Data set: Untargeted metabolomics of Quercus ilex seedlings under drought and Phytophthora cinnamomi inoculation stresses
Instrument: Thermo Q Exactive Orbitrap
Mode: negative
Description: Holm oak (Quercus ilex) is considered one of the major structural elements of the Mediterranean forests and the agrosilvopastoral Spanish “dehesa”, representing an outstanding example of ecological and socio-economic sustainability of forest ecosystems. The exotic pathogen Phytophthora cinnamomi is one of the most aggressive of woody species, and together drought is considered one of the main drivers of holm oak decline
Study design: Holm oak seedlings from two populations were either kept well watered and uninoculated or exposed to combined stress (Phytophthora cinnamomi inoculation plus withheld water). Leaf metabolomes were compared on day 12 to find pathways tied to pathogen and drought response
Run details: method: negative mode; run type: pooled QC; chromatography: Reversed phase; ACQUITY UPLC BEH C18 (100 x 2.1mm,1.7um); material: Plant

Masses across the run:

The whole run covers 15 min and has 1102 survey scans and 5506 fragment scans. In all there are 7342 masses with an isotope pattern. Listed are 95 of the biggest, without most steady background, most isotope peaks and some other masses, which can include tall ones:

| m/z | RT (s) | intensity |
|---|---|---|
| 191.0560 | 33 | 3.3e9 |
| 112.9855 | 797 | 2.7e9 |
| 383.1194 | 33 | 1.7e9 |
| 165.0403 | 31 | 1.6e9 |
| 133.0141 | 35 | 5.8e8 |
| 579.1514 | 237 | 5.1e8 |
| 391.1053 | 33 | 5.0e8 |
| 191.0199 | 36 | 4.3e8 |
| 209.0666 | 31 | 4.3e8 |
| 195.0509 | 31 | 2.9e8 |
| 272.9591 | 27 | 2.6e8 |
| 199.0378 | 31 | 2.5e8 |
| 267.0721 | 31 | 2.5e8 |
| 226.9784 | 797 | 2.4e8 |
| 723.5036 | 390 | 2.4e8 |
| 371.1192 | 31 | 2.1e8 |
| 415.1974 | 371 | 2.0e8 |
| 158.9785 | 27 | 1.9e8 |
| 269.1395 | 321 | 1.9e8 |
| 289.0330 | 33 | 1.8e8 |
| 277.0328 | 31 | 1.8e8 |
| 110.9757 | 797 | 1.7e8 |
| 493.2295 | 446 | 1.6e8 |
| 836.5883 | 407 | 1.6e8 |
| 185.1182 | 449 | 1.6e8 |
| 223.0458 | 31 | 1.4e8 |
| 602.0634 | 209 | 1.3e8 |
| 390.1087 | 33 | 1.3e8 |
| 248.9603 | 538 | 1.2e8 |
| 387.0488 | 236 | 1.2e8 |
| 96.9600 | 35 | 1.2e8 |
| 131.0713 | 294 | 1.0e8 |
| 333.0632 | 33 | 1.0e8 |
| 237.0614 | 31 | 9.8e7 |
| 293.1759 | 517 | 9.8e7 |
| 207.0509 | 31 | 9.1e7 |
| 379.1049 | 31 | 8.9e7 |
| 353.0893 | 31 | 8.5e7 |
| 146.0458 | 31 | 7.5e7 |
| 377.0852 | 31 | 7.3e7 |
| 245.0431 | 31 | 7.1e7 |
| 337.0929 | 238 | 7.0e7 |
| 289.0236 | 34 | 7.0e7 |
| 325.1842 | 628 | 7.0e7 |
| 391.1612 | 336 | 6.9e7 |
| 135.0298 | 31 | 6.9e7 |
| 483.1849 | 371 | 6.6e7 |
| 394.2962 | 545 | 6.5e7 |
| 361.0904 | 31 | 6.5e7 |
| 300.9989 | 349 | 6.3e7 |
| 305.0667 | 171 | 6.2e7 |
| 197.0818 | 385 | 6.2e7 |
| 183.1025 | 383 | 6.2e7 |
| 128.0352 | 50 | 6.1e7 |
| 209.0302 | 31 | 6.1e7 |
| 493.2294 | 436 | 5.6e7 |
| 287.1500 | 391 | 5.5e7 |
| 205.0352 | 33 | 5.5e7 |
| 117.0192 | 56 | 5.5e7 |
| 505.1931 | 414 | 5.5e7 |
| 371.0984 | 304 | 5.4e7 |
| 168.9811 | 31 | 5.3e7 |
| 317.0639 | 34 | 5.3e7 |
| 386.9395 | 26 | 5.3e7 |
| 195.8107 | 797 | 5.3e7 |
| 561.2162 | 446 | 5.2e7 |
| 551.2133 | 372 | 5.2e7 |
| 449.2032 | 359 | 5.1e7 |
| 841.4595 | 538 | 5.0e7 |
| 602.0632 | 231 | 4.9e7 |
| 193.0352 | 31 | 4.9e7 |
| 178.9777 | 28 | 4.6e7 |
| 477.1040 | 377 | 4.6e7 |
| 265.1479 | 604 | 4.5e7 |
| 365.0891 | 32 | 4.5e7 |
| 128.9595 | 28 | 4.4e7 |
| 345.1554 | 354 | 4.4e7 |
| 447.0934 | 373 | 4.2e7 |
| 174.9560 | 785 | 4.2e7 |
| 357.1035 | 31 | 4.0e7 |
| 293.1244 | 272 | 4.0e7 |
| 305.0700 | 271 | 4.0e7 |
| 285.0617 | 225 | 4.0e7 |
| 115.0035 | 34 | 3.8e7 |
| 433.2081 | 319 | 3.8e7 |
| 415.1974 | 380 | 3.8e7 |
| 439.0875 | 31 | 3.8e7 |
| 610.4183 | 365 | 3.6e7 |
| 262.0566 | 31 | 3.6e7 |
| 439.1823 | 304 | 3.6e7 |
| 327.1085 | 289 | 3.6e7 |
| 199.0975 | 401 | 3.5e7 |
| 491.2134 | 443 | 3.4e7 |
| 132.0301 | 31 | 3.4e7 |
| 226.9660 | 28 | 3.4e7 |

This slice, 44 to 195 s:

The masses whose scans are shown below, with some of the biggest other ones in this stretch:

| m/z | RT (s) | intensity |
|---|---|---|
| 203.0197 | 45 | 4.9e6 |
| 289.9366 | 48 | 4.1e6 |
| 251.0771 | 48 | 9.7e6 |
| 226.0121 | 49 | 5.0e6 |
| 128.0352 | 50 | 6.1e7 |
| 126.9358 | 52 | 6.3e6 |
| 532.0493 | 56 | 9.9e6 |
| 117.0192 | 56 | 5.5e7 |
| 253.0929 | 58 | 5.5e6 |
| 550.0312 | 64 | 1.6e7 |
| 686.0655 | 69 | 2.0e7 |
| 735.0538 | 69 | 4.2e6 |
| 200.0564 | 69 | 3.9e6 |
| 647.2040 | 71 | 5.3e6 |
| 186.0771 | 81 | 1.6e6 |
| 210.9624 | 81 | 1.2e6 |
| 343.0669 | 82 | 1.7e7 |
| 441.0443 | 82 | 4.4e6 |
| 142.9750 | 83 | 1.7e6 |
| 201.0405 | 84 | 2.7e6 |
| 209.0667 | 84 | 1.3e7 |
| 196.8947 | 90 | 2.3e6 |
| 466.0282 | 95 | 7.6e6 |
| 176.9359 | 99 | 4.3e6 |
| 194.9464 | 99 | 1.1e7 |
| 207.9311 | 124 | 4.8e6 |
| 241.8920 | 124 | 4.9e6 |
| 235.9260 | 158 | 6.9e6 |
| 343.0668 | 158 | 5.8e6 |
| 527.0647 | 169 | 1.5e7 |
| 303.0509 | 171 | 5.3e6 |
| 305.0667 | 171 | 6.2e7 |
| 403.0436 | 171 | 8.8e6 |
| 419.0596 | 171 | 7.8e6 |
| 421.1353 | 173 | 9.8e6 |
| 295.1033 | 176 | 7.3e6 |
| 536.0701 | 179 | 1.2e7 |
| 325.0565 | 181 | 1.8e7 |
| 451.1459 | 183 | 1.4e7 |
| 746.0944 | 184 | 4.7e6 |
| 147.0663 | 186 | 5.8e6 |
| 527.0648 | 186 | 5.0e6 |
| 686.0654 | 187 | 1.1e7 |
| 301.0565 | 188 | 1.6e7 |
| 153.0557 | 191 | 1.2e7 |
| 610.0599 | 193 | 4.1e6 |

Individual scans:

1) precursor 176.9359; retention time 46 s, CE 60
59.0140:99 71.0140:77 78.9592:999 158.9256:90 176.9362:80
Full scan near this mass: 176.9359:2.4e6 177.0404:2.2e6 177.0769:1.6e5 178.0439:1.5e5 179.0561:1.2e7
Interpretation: Precursor loses H3PO4 to 78.9592. The spectrum may be mixed.

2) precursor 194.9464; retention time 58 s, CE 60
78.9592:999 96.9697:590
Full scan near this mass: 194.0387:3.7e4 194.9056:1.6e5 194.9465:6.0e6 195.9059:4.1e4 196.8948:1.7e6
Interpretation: Likely inorganic or metal-containing ion.

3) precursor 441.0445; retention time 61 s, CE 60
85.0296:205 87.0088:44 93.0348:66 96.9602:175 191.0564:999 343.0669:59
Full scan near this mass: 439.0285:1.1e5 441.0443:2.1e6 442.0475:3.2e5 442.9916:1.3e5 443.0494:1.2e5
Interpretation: Low-mass fragments fit 93.0348 C6H5O-, 85.0296 C4H5O2-. Ranked ion formulas (unconfirmed): C15H22O9PS2- 0.13.

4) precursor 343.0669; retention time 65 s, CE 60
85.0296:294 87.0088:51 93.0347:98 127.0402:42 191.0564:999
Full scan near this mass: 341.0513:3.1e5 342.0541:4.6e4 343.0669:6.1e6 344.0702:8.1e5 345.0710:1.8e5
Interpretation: Ion C14H15O10-, likely [M-H]- of C14H16O10; structure open. Likely class: Organooxygen compounds.
Annotated peaks: 191.0564 C7H11O6- | 127.0402 C6H7O3- | 93.0347 C6H5O- | 87.0088 C3H3O3- | 85.0296 C4H5O2-
Chance of each structure for C14H16O10 [M-H]-: O=C(OC1(C(=O)O)CC(O)C(O)C(O)C1)c1cc(O)c(O)c(O)c1 (0.16) | Theogallin, O=C(OC1CC(O)(C(=O)O)CC(O)C1O)c1cc(O)c(O)c(O)c1 (0.15) | other (0.69)

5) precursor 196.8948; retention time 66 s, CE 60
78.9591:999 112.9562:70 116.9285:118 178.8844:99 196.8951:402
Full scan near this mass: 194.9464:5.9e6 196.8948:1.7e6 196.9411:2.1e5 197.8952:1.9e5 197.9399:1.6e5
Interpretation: Likely inorganic or metal-containing ion.

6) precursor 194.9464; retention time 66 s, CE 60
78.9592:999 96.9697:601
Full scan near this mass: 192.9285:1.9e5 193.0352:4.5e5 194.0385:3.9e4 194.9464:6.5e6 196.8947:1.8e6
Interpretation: Likely inorganic or metal-containing ion.

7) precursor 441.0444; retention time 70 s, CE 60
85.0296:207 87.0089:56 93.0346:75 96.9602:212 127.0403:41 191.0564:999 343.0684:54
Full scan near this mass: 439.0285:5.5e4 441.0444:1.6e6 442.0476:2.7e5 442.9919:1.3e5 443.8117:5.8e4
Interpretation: Low-mass fragments fit 93.0346 C6H5O-, 87.0089 C3H3O3-, 85.0296 C4H5O2-. Ranked ion formulas (unconfirmed): C17H19N2O6P2S- 0.09.

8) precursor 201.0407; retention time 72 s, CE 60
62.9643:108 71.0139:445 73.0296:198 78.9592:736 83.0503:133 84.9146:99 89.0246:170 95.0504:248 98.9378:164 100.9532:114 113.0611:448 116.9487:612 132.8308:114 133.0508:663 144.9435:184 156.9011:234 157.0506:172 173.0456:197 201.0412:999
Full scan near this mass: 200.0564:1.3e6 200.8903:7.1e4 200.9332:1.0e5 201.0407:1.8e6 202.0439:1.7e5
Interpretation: Ion C8H9O6-, likely [M-H]- of C8H10O6; structure open.
Annotated peaks: 201.0412 C8H9O6- precursor | 173.0456 C7H9O5- | 157.0506 C7H9O4- | 113.0611 C6H9O2- | 95.0504 C6H7O- | 89.0246 C3H5O3- | 83.0503 C5H7O- | 73.0296 C3H5O2- | 71.0139 C3H3O2-
Chance of each structure for C8H10O6 [M-H]-: pent-1-ene-1,2,4-tricarboxylic acid, CC(CC(=CC(=O)O)C(=O)O)C(=O)O (0.18) | CC(C(=O)O)C1(C(=O)O)CCC(=O)O1 (in silico) (0.06) | other (0.76)

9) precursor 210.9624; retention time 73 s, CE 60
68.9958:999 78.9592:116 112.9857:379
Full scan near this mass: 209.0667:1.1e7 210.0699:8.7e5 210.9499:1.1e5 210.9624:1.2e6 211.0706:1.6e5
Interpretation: Likely inorganic or metal-containing ion.

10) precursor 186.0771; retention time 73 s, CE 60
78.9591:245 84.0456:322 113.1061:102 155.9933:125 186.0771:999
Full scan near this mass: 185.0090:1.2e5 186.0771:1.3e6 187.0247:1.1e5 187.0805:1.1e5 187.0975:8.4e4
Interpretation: Ion C8H12NO4-, likely [M-H]- of C8H13NO4; structure open.

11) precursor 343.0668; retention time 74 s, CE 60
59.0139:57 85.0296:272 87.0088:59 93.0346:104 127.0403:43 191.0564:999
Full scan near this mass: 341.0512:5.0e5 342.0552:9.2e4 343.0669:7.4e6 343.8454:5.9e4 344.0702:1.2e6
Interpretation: Ion C14H15O10-, likely [M-H]- of C14H16O10; structure open. Likely class: Organooxygen compounds.
Annotated peaks: 191.0564 C7H11O6- | 127.0403 C6H7O3- | 93.0346 C6H5O- | 87.0088 C3H3O3- | 85.0296 C4H5O2- | 59.0139 C2H3O2-
Chance of each structure for C14H16O10 [M-H]-: O=C(OC1(C(=O)O)CC(O)C(O)C(O)C1)c1cc(O)c(O)c(O)c1 (0.16) | Theogallin, O=C(OC1CC(O)(C(=O)O)CC(O)C1O)c1cc(O)c(O)c(O)c1 (0.15) | other (0.69)

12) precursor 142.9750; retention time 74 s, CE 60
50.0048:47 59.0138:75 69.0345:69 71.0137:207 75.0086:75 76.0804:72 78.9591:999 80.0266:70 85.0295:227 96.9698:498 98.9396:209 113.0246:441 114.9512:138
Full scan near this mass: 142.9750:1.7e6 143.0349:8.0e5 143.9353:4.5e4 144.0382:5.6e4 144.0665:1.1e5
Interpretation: Ion formula probably CH4O6P-. This spectrum alone may not be enough to confirm it.
Annotated peaks: 96.9698 H2O4P- | 78.9591 O3P-

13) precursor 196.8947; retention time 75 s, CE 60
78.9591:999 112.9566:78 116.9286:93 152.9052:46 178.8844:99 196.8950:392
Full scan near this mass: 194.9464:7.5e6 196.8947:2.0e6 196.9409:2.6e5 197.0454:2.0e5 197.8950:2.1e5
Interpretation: Likely inorganic or metal-containing ion.

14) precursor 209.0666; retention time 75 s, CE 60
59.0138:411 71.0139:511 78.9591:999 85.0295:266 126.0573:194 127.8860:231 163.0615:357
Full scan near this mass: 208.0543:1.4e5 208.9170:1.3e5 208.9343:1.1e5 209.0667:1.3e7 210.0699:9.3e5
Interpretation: Composition C7H13O7-; not identified further.
Annotated peaks: 163.0615 C6H11O5- | 85.0295 C4H5O2- | 71.0139 C3H3O2- | 59.0138 C2H3O2-

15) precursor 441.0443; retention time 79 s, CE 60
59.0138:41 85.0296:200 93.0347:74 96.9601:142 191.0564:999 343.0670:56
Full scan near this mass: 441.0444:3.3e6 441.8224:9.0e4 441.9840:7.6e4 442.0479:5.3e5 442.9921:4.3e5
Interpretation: Low-mass fragments fit 93.0347 C6H5O-, 85.0296 C4H5O2-.

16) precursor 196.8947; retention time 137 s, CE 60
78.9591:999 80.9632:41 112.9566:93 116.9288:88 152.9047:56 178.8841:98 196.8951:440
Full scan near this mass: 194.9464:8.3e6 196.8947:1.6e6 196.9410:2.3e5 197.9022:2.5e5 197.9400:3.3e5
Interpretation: Likely inorganic or metal-containing ion.

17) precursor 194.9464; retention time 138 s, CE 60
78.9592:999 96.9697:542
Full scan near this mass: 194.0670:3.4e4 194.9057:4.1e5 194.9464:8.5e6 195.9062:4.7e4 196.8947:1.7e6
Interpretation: Likely inorganic or metal-containing ion.

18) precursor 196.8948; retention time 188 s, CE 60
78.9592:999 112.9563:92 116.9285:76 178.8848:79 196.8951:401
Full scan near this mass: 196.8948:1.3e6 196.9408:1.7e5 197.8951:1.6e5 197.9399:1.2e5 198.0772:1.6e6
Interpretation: Likely inorganic or metal-containing ion.

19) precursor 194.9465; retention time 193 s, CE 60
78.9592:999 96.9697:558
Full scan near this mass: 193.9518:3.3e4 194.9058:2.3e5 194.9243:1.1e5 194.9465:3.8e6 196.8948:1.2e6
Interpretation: Likely inorganic or metal-containing ion.

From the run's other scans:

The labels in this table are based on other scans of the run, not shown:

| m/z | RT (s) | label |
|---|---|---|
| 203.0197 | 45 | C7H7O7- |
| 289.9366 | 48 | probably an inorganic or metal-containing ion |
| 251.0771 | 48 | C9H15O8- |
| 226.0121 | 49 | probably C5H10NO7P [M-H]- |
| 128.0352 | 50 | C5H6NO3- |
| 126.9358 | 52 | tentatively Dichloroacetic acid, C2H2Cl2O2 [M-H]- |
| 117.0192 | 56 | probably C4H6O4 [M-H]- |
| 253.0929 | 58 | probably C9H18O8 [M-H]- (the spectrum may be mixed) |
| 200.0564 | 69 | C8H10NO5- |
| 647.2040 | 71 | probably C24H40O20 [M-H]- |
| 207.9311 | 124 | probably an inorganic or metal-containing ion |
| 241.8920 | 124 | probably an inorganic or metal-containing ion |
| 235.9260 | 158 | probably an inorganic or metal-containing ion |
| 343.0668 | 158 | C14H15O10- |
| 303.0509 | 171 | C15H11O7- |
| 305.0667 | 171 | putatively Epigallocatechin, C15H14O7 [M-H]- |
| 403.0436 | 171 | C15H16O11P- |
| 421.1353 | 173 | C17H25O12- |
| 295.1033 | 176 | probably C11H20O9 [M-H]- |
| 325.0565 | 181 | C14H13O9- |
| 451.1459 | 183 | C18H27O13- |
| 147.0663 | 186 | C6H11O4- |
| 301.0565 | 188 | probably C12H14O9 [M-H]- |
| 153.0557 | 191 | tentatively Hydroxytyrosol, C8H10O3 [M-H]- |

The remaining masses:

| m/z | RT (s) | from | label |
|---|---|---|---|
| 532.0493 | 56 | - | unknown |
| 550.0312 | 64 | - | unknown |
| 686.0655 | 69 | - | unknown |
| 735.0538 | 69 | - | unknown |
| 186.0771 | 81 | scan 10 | probably C8H13NO4 [M-H]- |
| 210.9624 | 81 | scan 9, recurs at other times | probably an inorganic or metal-containing ion (perhaps background, or a peak's tail) |
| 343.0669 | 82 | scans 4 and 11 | probably C14H16O10 [M-H]- |
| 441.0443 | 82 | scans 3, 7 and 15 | unknown |
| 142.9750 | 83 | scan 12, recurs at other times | tentatively CH4O6P- (perhaps background, or a peak's tail) |
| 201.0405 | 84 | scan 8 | probably C8H10O6 [M-H]- |
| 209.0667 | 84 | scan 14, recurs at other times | C7H13O7- (perhaps background, or a peak's tail) |
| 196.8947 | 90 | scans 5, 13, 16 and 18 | probably an inorganic or metal-containing ion |
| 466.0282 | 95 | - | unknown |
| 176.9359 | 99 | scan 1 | unknown |
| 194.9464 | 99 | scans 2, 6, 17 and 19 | probably an inorganic or metal-containing ion |
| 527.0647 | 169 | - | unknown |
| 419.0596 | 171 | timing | probably [M+CF3COO]- of the molecule that gives 305.0667 (putatively Epigallocatechin) |
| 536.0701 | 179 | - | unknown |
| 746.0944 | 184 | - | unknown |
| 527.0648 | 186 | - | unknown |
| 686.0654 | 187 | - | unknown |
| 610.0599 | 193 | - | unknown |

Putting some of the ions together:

- At 171 s, 2 masses probably come from one molecule, putatively Epigallocatechin (C15H14O7): 305.0667 [M-H]- and 419.0596 [M+CF3COO]-.